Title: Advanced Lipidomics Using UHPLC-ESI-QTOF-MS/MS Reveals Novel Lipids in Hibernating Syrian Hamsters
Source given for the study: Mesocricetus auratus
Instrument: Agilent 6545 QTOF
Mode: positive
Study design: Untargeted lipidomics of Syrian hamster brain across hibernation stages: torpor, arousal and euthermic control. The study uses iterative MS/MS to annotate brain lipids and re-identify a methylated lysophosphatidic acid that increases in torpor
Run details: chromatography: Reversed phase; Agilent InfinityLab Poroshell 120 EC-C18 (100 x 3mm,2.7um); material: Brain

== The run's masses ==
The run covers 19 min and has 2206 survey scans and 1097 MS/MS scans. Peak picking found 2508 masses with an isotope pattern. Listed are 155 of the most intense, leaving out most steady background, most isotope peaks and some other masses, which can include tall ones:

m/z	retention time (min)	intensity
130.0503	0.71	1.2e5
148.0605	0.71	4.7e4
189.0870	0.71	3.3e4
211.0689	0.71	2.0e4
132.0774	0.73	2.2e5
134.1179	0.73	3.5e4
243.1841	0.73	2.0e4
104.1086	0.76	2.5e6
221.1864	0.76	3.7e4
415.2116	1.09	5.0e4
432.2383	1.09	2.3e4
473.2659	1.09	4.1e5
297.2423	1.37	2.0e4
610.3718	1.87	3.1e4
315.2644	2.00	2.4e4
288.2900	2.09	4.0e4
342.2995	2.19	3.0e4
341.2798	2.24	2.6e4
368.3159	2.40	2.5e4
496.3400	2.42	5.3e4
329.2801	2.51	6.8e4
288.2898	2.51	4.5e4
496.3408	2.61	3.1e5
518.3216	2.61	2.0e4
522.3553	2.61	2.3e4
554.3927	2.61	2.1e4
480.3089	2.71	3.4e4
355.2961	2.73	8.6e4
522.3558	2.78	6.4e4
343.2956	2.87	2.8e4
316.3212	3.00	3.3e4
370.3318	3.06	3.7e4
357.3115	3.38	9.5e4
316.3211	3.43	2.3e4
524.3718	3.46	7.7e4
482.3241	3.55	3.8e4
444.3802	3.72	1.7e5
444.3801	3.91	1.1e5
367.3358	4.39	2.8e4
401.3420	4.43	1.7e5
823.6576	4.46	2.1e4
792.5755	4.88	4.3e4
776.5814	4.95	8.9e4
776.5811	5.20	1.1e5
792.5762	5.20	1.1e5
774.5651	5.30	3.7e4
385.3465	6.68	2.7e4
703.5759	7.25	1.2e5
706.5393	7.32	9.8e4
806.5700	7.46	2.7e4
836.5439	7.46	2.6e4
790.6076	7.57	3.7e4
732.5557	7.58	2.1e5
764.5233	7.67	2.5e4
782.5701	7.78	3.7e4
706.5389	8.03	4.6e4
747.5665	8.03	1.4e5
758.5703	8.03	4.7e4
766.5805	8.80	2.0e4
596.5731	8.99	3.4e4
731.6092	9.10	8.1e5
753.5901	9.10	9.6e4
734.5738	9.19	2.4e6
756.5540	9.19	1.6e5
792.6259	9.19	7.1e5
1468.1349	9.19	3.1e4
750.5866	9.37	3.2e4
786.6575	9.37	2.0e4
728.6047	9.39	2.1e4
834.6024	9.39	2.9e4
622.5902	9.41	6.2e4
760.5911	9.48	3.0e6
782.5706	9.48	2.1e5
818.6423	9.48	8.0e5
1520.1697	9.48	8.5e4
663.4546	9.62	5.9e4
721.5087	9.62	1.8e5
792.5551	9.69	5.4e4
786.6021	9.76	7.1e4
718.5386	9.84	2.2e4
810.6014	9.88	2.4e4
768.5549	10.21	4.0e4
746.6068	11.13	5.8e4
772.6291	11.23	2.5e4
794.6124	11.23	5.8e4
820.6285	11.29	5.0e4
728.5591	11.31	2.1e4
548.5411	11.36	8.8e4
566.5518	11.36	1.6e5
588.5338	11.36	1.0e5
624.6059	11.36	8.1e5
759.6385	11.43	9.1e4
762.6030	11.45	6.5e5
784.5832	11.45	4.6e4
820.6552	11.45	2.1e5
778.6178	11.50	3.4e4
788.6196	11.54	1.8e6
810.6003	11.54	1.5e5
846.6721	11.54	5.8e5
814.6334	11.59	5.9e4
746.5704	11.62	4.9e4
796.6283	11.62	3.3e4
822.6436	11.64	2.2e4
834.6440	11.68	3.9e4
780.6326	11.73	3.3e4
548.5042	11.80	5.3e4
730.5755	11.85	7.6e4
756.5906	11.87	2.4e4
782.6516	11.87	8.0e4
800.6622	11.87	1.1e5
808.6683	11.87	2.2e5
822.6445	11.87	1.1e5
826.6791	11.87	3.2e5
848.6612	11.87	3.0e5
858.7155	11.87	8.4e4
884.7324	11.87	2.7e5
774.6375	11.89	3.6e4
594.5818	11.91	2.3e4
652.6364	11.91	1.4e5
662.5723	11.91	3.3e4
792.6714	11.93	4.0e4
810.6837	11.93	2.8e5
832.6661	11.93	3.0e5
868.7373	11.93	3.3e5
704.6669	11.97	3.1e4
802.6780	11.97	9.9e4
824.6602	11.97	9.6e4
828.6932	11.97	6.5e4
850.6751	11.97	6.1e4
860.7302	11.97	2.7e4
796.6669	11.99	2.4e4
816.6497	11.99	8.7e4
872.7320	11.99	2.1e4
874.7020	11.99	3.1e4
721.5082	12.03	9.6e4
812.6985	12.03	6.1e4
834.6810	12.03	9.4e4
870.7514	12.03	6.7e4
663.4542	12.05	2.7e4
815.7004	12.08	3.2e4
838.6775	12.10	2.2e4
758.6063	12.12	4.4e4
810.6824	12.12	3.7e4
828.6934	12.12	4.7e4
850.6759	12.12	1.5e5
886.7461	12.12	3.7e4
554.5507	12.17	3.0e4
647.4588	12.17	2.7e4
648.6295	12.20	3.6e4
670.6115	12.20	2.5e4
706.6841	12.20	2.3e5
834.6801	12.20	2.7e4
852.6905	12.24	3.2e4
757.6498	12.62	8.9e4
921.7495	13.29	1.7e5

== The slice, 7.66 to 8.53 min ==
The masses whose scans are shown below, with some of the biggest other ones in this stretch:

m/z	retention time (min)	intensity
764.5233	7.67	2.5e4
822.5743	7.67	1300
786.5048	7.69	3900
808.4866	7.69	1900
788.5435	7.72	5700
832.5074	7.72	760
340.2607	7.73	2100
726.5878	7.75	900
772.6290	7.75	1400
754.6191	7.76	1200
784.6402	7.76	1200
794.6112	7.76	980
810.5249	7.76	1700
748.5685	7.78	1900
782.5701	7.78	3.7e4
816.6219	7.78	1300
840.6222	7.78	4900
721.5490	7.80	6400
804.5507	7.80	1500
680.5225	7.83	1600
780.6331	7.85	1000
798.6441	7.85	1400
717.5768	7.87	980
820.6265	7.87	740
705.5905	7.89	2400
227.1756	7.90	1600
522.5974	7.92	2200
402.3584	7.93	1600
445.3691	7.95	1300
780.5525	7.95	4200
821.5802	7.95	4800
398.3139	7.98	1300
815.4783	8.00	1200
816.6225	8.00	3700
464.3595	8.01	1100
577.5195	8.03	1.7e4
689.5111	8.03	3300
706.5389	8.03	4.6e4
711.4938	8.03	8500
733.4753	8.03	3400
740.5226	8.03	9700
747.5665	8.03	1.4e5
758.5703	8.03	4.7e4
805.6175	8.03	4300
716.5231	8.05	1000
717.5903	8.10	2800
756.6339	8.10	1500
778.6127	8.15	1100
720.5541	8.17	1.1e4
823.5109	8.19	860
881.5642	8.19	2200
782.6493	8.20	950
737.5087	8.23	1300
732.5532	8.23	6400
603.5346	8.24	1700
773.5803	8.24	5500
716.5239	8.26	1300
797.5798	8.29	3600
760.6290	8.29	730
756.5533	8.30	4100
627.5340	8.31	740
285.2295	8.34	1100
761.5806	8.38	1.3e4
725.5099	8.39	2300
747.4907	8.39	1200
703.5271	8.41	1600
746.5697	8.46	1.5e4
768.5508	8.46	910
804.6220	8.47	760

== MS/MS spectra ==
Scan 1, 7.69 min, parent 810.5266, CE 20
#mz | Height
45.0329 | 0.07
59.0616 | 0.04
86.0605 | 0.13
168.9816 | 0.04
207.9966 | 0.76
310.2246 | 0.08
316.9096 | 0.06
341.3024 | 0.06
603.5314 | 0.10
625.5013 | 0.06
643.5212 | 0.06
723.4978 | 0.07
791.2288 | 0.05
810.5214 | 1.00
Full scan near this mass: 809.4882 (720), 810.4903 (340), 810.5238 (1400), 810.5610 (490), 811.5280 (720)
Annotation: Low-mass fragments fit 86.0605 C4H8NO+, 59.0616 C2H7N2+, 45.0329 C2H5O+.

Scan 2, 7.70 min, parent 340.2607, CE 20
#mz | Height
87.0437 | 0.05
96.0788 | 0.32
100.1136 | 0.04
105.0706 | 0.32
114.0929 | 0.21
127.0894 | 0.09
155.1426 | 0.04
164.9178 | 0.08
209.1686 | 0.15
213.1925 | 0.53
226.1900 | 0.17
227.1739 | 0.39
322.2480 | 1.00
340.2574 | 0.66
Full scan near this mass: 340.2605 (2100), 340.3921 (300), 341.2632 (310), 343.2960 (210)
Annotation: Likely formula C18H33N3O3 ([M+H]+, ion C18H34N3O3+).
Ranked candidates for C18H33N3O3 [M+H]+: 0.20 O=C1CCCCCNC(=O)CCCCCNC(=O)CCCCCN1 | 0.15 O=C1CCCCCNC(=O)CCCCC(=O)NCCCCCCN1 (in silico) | 0.65 other
Peak formulas, by exact mass: 87.0437 C4H7O2+ | 96.0788 C6H10N+ | 100.1136 C6H14N+ | 105.0706 C8H9+ | 114.0929 C6H12NO+ | 155.1426 C10H19O+ | 226.1900 C12H24N3O+ | 227.1739 C12H23N2O2+ | 322.2480 C18H32N3O2+ loss of H2O | 340.2574 C18H34N3O3+ (precursor)

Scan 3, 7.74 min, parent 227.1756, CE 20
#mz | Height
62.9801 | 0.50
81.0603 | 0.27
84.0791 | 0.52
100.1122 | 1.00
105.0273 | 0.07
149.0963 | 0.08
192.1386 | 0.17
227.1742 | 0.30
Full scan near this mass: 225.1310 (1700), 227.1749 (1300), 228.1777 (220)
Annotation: Composition C12H23N2O2+; not identified further. A better scan would help confirm this.
Ranked candidates for C12H22N2O2 [M+H]+: 0.37 1,8-diazacyclotetradecane-2,7-dione, O=C1CCCCC(=O)NCCCCCCN1 | 0.63 other
Peak formulas, by exact mass: 84.0791 C5H10N+ | 100.1122 C6H14N+ | 149.0963 C10H13O+ | 192.1386 C12H18NO+ loss of H2O + NH3 | 227.1742 C12H23N2O2+ (precursor)

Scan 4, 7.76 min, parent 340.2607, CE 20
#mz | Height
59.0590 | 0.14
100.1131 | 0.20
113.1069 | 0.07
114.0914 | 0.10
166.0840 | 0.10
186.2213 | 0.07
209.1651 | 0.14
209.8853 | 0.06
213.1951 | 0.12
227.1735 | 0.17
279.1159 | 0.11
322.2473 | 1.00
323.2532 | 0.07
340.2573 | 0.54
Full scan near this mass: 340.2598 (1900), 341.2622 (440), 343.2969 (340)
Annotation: Likely formula C18H33N3O3 ([M+H]+, ion C18H34N3O3+).
Ranked candidates for C18H33N3O3 [M+H]+: 0.20 O=C1CCCCCNC(=O)CCCCCNC(=O)CCCCCN1 | 0.15 O=C1CCCCCNC(=O)CCCCC(=O)NCCCCCCN1 (in silico) | 0.65 other
Peak formulas, by exact mass: 59.0590 C2H7N2+ | 100.1131 C6H14N+ | 113.1069 C6H13N2+ | 114.0914 C6H12NO+ | 186.2213 C12H28N+ | 209.1651 C12H21N2O+ | 213.1951 C12H25N2O+ | 227.1735 C12H23N2O2+ | 322.2473 C18H32N3O2+ loss of H2O | 340.2573 C18H34N3O3+ (precursor)

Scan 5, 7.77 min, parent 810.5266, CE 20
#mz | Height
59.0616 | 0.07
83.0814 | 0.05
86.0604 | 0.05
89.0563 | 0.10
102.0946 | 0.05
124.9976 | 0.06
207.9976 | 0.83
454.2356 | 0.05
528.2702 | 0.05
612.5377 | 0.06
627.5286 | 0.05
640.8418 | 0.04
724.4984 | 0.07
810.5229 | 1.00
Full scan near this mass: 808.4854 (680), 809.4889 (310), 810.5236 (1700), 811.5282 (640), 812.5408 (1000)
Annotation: Tentative composition C42H78NNaO10P+. Likely class: Glycerophospholipids.
Peak formulas, by exact mass: 86.0604 C4H8NO+ | 207.9976 C3H8NNaO6P+ | 810.5229 C42H78NNaO10P+ (precursor)

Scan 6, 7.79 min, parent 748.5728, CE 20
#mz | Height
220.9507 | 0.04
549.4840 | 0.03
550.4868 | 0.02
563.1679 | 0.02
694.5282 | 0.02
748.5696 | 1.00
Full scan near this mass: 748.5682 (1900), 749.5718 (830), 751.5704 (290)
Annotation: Composition C42H79NNaO8+; not identified further. This ion alone may not settle the call.

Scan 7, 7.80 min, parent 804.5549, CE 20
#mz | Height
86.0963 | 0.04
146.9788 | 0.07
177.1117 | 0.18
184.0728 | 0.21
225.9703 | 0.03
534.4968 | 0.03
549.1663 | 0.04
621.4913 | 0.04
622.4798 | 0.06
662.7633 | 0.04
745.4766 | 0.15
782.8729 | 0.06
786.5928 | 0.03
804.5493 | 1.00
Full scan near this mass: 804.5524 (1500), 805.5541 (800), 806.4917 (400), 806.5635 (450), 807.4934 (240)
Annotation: [M+H]+ of PC 38:7, C46H78NO8P.
Peak formulas, by exact mass: 86.0963 C5H12N+ | 184.0728 C5H15NO4P+ | 745.4766 C43H70O8P+ loss of C3H9N | 804.5493 C46H79NO8P+ (precursor)

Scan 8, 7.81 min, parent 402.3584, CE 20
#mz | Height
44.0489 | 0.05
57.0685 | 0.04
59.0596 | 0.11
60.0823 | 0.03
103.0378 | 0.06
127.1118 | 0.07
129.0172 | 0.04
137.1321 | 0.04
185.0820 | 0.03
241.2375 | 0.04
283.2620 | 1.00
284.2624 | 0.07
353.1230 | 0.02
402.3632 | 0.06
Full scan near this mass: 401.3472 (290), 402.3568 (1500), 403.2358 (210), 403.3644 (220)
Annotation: Formula candidates: C23H48NO4+ 0.78. Assuming C23H48NO4+: assigned product ions: 283.2620 C18H35O2+, 137.1321 C10H17+, 127.1118 C8H15O+, 103.0378 C4H7O3+, 44.0489 C2H6N+.

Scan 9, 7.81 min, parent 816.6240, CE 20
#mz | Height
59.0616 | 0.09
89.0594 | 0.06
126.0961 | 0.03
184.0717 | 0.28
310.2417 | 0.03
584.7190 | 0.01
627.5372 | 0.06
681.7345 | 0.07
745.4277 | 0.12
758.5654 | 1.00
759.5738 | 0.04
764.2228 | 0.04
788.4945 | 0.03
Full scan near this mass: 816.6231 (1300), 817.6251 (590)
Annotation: Low-mass fragments fit 89.0594 C4H9O2+, 59.0616 C2H7N2+.

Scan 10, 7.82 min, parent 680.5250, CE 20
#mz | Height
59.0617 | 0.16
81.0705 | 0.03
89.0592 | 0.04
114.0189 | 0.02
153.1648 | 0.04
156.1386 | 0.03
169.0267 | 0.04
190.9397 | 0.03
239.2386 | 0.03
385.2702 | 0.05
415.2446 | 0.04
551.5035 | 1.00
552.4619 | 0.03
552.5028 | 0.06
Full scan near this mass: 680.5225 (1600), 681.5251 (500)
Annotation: Likely CCCCCCCCCCCCCCCC(=O)OCC(COP(=O)(O)OC)OC(=O)CCCCCCCCCCCCCCC or a close isomer (C36H71O8P, [M+NH4]+).
Peak formulas, by exact mass: 153.1648 C11H21+ | 385.2702 C18H42O6P+ | 551.5035 C35H67O4+

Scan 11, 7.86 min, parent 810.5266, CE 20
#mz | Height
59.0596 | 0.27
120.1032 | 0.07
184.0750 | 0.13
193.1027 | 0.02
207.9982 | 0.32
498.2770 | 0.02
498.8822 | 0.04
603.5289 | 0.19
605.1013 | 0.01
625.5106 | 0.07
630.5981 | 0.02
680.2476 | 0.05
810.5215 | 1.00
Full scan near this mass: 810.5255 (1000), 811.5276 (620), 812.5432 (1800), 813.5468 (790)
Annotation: Low-mass fragments fit 120.1032 C5H14NO2+, 59.0596 C2H7N2+.

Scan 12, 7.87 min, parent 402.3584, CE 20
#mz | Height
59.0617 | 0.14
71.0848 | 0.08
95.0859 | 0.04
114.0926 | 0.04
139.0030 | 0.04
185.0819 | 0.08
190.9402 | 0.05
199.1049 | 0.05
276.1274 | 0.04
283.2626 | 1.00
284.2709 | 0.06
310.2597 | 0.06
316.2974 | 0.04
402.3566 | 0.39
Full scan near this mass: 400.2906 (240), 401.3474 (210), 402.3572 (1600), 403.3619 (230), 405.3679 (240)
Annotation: Tentative composition C23H48NO4+. The call may need more than this one scan.
Ranked candidates for C23H48NO4 [M]+: 0.43 2-hexadecanoyloxyethyl-bis(2-hydroxyethyl)-methylazanium, CCCCCCCCCCCCCCCC(=O)OCC[N+](C)(CCO)CCO | 0.57 other
Peak formulas, by exact mass: 71.0848 C5H11+ | 283.2626 C18H35O2+ | 316.2974 C22H38N+ | 402.3566 C23H48NO4+ (precursor)

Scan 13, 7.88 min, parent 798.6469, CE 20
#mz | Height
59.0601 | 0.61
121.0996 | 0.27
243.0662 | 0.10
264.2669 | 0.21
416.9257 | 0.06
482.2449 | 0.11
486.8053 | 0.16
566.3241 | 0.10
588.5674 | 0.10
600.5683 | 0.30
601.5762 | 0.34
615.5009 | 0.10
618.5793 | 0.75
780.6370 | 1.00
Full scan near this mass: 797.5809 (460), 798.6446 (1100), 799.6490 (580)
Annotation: Likely formula C46H87NO9 ([M+H]+, ion C46H88NO9+).
Peak formulas, by exact mass: 121.0996 C9H13+ | 243.0662 C14H11O4+ | 264.2669 C18H34N+ | 588.5674 C39H74NO2+ | 600.5683 C40H74NO2+ | 618.5793 C40H76NO3+ | 780.6370 C46H86NO8+ loss of H2O

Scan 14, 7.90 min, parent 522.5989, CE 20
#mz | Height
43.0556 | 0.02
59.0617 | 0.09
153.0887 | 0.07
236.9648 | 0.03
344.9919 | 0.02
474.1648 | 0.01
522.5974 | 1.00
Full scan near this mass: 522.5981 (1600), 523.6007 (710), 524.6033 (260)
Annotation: Low-mass fragments fit 59.0617 C2H7N2+, 43.0556 C3H7+.

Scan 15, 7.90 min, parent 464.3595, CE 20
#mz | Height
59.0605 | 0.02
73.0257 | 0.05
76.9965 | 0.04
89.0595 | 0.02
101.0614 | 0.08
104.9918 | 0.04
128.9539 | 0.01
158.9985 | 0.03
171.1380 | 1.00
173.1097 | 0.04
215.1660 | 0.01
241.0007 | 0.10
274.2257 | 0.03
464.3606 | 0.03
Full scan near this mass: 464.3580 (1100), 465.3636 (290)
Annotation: Likely Tetraethylene glycol di(2-ethylhexanoate), CCCCC(CC)C(=O)OCCOCCOCCOCCOC(=O)C(CC)CCCC or a close isomer (C24H46O7, [M+NH4]+).
Ranked candidates for C24H46O7 [M+NH4]+: 0.43 Tetraethylene glycol di(2-ethylhexanoate), CCCCC(CC)C(=O)OCCOCCOCCOCCOC(=O)C(CC)CCCC | 0.04 2-[2-[2-(2-octanoyloxyethoxy)ethoxy]ethoxy]ethyl octanoate, CCCCCCCC(=O)OCCOCCOCCOCCOC(=O)CCCCCCC | 0.03 CCCCCCCC(=O)OCCOCCOCCOCCOC(=O)C(CC)CCCC | 0.50 other
Peak formulas, by exact mass: 101.0614 C5H9O2+ | 171.1380 C10H19O2+ | 464.3606 C24H50NO7+ (precursor)

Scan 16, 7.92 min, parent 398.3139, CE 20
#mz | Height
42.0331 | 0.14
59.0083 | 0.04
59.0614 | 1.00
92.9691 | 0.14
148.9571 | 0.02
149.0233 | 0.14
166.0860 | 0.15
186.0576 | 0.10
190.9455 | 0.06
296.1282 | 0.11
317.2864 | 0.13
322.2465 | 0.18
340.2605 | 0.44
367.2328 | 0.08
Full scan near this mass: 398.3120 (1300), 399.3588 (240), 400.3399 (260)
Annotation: Low-mass fragments fit 59.0614 C2H7N2+, 42.0331 C2H4N+.

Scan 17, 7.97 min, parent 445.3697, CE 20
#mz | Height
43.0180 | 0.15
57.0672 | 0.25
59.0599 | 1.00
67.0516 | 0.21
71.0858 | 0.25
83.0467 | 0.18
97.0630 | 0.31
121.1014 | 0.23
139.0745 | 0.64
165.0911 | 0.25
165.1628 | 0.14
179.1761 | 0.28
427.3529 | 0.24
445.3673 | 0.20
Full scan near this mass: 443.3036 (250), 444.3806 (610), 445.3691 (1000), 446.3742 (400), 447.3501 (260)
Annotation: Low-mass fragments fit 71.0858 C5H11+, 59.0599 C2H7N2+, 43.0180 C2H3O+.

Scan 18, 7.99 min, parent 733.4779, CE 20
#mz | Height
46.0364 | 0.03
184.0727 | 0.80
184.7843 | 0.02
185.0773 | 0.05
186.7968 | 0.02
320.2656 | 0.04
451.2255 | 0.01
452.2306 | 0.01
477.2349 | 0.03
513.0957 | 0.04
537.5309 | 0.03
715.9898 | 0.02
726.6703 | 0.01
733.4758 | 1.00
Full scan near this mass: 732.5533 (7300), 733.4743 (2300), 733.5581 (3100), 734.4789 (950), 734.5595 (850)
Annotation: Formula candidates: C40H71NaO8P+ 0.12. The spectrum may be mixed.

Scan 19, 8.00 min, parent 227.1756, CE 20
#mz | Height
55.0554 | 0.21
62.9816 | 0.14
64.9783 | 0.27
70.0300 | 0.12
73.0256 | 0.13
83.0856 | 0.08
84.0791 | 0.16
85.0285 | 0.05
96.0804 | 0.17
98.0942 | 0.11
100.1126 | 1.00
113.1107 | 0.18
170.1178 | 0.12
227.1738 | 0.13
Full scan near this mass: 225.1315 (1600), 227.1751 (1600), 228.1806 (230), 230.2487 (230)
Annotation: Composition C12H23N2O2+; not identified further. A better scan would help confirm this.
Ranked candidates for C12H22N2O2 [M+H]+: 0.37 1,8-diazacyclotetradecane-2,7-dione, O=C1CCCCC(=O)NCCCCCCN1 | 0.63 other
Peak formulas, by exact mass: 55.0554 C4H7+ | 70.0300 C3H4NO+ | 83.0856 C6H11+ | 84.0791 C5H10N+ | 85.0285 C4H5O2+ | 96.0804 C6H10N+ | 100.1126 C6H14N+ | 170.1178 C9H16NO2+ loss of C3H7N | 227.1738 C12H23N2O2+ (precursor)

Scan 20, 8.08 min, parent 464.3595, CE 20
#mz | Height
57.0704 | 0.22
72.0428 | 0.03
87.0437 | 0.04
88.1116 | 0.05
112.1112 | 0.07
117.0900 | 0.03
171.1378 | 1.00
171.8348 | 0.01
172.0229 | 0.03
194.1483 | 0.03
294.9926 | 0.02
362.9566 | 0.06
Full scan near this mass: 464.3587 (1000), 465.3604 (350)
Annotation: Likely Tetraethylene glycol di(2-ethylhexanoate), CCCCC(CC)C(=O)OCCOCCOCCOCCOC(=O)C(CC)CCCC or a close isomer (C24H46O7, [M+NH4]+).
Ranked candidates for C24H46O7 [M+NH4]+: 0.36 Tetraethylene glycol di(2-ethylhexanoate), CCCCC(CC)C(=O)OCCOCCOCCOCCOC(=O)C(CC)CCCC | 0.64 other
Peak formulas, by exact mass: 57.0704 C4H9+ | 87.0437 C4H7O2+ | 171.1378 C10H19O2+

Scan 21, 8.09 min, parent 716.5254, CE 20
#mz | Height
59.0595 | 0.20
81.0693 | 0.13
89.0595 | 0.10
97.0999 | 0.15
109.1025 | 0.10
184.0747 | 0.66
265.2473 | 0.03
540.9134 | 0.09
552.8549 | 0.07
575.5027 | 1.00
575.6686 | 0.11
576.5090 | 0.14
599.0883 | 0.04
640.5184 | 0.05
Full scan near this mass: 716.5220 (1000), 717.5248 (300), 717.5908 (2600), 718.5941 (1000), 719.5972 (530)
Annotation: Composition C39H75NO8P+; not identified further. Likely class: Glycerophospholipids.
Peak formulas, by exact mass: 81.0693 C6H9+ | 97.0999 C7H13+ | 109.1025 C8H13+ | 575.5027 C37H67O4+

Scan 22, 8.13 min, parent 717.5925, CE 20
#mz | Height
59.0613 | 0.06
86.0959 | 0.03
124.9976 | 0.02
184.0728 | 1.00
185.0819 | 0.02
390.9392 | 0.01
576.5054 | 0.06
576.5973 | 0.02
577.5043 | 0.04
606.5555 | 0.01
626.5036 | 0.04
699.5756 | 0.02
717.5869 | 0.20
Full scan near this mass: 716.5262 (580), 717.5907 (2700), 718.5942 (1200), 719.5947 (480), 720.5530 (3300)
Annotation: Level 3: SM 35:1;O2 | C40H81N2O6P | [M+H]+. Only the total of carbons and double bonds is known.
Peak formulas, by exact mass: 59.0613 C2H7N2+ | 184.0728 C5H15NO4P+ | 717.5869 C40H82N2O6P+ (precursor)

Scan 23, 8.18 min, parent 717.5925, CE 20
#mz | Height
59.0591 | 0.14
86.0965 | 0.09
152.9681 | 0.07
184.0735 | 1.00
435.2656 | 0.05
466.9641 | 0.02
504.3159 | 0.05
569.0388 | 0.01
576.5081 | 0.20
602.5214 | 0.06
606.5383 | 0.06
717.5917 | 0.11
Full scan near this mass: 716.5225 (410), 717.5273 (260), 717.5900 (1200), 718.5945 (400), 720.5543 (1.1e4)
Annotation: Lipid: SM 35:1;O2 (C40H81N2O6P, [M+H]+).
Peak formulas, by exact mass: 59.0591 C2H7N2+ | 86.0965 C5H12N+ | 435.2656 C20H40N2O6P+ | 576.5081 C33H71NO4P+ | 717.5917 C40H82N2O6P+ (precursor)

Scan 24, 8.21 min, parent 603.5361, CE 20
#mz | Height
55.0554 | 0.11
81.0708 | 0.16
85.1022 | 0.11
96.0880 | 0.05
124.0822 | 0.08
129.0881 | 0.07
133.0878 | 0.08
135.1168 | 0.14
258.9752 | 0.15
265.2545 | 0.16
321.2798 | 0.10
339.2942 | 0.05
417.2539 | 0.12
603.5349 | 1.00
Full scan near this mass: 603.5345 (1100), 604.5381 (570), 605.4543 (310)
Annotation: Low-mass fragments fit 85.1022 C6H13+, 81.0708 C6H9+, 55.0554 C4H7+.

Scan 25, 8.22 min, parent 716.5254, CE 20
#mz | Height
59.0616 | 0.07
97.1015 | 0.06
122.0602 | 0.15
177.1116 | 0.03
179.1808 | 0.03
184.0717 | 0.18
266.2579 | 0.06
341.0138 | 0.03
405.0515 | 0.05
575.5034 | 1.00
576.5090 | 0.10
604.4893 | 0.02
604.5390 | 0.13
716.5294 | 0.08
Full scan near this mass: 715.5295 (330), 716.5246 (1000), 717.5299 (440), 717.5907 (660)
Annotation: Composition C39H75NO8P+; not identified further. Likely class: Glycerophospholipids.
Peak formulas, by exact mass: 97.1015 C7H13+ | 122.0602 C7H8NO+ | 184.0717 C5H15NO4P+ | 575.5034 C37H67O4+ | 716.5294 C39H75NO8P+ (precursor)

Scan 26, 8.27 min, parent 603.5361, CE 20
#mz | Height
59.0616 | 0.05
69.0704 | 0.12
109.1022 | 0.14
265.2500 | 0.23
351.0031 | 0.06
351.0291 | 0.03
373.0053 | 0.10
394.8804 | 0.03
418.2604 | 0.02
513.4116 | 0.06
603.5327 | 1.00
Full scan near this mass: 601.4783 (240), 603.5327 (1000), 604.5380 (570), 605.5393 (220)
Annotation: Low-mass fragments fit 109.1022 C8H13+, 69.0704 C5H9+, 59.0616 C2H7N2+. Formula candidates: C39H71O4+ 0.35.

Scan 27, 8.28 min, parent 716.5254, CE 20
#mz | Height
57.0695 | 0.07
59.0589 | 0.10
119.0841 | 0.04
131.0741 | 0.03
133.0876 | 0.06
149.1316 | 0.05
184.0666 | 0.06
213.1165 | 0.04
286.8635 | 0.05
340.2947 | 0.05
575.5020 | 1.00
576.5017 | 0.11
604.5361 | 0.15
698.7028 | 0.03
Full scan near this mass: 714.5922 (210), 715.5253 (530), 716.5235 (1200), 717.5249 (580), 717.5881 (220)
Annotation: [M+H]+ of PE 34:2, C39H74NO8P (rule-based lipid annotation).
Peak formulas, by exact mass: 57.0695 C4H9+ | 119.0841 C9H11+ | 149.1316 C11H17+ | 575.5020 C37H67O4+

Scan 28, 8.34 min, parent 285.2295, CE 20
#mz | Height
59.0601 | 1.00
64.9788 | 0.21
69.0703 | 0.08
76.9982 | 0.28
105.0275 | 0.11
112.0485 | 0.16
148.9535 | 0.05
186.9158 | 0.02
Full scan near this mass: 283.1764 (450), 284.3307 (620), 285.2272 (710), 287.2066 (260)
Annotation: Low-mass fragments fit 112.0485 C4H6N3O+, 69.0703 C5H9+, 59.0601 C2H7N2+.

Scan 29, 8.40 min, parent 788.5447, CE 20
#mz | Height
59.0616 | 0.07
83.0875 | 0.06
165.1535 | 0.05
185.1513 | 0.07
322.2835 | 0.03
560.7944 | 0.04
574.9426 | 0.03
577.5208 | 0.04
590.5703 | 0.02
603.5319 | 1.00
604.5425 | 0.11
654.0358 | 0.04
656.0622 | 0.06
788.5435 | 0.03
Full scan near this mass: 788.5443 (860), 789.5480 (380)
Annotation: This mass peaks at the same time as that of scan 5, and the two masses fit one molecule, C42H78NO10P, as [M+Na]+ there and [M+H]+ here. phosphatidylserine; PS 36:2; C42H78NO10P; [M+H]+.
Peak formulas, by exact mass: 185.1513 C11H21O2+ | 604.5425 C35H75NO4P+ | 788.5435 C42H79NO10P+ (precursor)

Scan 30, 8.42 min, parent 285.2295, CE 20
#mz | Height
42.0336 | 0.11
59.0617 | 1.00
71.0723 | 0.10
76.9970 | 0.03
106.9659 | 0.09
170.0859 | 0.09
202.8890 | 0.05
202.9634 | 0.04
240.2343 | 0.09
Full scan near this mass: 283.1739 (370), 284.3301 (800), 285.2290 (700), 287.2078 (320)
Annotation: Low-mass fragments fit 59.0617 C2H7N2+, 42.0336 C2H4N+. Formula candidates: C14H29N4O2+ 0.12.

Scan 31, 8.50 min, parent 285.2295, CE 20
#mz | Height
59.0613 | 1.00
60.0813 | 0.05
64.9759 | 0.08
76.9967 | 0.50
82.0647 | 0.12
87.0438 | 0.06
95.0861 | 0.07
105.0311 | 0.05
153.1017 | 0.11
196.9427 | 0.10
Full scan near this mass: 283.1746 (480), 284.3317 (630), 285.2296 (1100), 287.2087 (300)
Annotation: Low-mass fragments fit 95.0861 C7H11+, 59.0613 C2H7N2+.

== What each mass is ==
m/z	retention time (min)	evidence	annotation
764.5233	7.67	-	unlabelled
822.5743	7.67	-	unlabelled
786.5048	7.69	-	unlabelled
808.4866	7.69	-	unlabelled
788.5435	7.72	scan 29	PS 36:2, C42H78NO10P [M+H]+
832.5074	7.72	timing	probably [M+2Na-H]+ of the molecule that gives 788.5435 (PS 36:2)
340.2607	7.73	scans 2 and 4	probably C18H33N3O3 [M+H]+
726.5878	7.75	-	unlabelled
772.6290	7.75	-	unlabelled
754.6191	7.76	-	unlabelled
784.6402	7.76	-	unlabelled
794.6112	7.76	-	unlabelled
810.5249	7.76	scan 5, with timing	probably [M+Na]+ of the molecule that gives 788.5435 (PS 36:2)
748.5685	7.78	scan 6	probably C42H79NNaO8+
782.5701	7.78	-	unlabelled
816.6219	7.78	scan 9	unlabelled
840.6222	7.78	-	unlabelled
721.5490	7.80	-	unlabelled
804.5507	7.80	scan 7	PC 38:7, C46H78NO8P [M+H]+
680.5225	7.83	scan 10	likely CCCCCCCCCCCCCCCC(=O)OCC(COP(=O)(O)OC)OC(=O)CCCCCCCCCCCCCCC or an isomer, C36H71O8P [M+NH4]+
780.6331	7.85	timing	probably [M+H-H2O]+ of the molecule that gives 798.6441 (C46H87NO9)
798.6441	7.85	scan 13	probably C46H87NO9 [M+H]+
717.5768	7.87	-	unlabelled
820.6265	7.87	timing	probably [M+Na]+ of the molecule that gives 798.6441 (C46H87NO9)
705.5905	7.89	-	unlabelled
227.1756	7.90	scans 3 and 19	probably C12H23N2O2+
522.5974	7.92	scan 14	unlabelled
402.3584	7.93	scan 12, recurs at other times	tentatively C23H48NO4+ (perhaps background, or a peak's tail)
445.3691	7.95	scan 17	unlabelled
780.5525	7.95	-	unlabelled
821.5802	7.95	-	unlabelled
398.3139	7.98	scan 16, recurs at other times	unlabelled (perhaps background, or a peak's tail)
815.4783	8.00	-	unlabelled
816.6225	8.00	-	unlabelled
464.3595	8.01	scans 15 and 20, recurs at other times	likely Tetraethylene glycol di(2-ethylhexanoate) or an isomer, C24H46O7 [M+NH4]+, usually a lab contaminant (perhaps background, or a peak's tail)
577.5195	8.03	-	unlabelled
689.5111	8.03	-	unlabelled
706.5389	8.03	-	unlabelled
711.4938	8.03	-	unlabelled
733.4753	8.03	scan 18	unlabelled
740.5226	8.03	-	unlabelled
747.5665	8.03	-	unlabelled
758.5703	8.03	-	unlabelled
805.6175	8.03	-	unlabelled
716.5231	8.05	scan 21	C39H75NO8P+
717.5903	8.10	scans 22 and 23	SM 35:1;O2, C40H81N2O6P [M+H]+
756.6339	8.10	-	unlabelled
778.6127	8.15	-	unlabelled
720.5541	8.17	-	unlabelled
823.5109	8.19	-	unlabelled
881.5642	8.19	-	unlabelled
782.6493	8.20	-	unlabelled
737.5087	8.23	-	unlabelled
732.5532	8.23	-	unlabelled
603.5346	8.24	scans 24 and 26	unlabelled
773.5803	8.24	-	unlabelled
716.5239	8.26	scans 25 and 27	PE 34:2, C39H74NO8P [M+H]+
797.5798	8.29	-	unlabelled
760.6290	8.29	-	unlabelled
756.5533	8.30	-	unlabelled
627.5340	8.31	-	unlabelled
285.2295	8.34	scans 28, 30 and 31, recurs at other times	unlabelled (perhaps background, or a peak's tail)
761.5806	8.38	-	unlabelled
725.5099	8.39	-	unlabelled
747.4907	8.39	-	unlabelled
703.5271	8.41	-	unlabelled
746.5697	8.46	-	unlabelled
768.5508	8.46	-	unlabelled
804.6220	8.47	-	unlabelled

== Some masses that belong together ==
- At 7.72 min, 3 masses probably come from one molecule, PS 36:2 (C42H78NO10P): 788.5435 [M+H]+, 810.5249 [M+Na]+ and 832.5074 [M+2Na-H]+.
- At 7.85 min, 3 masses probably come from one molecule, C46H87NO9: 798.6441 [M+H]+, 820.6265 [M+Na]+ and 780.6331 [M+H-H2O]+.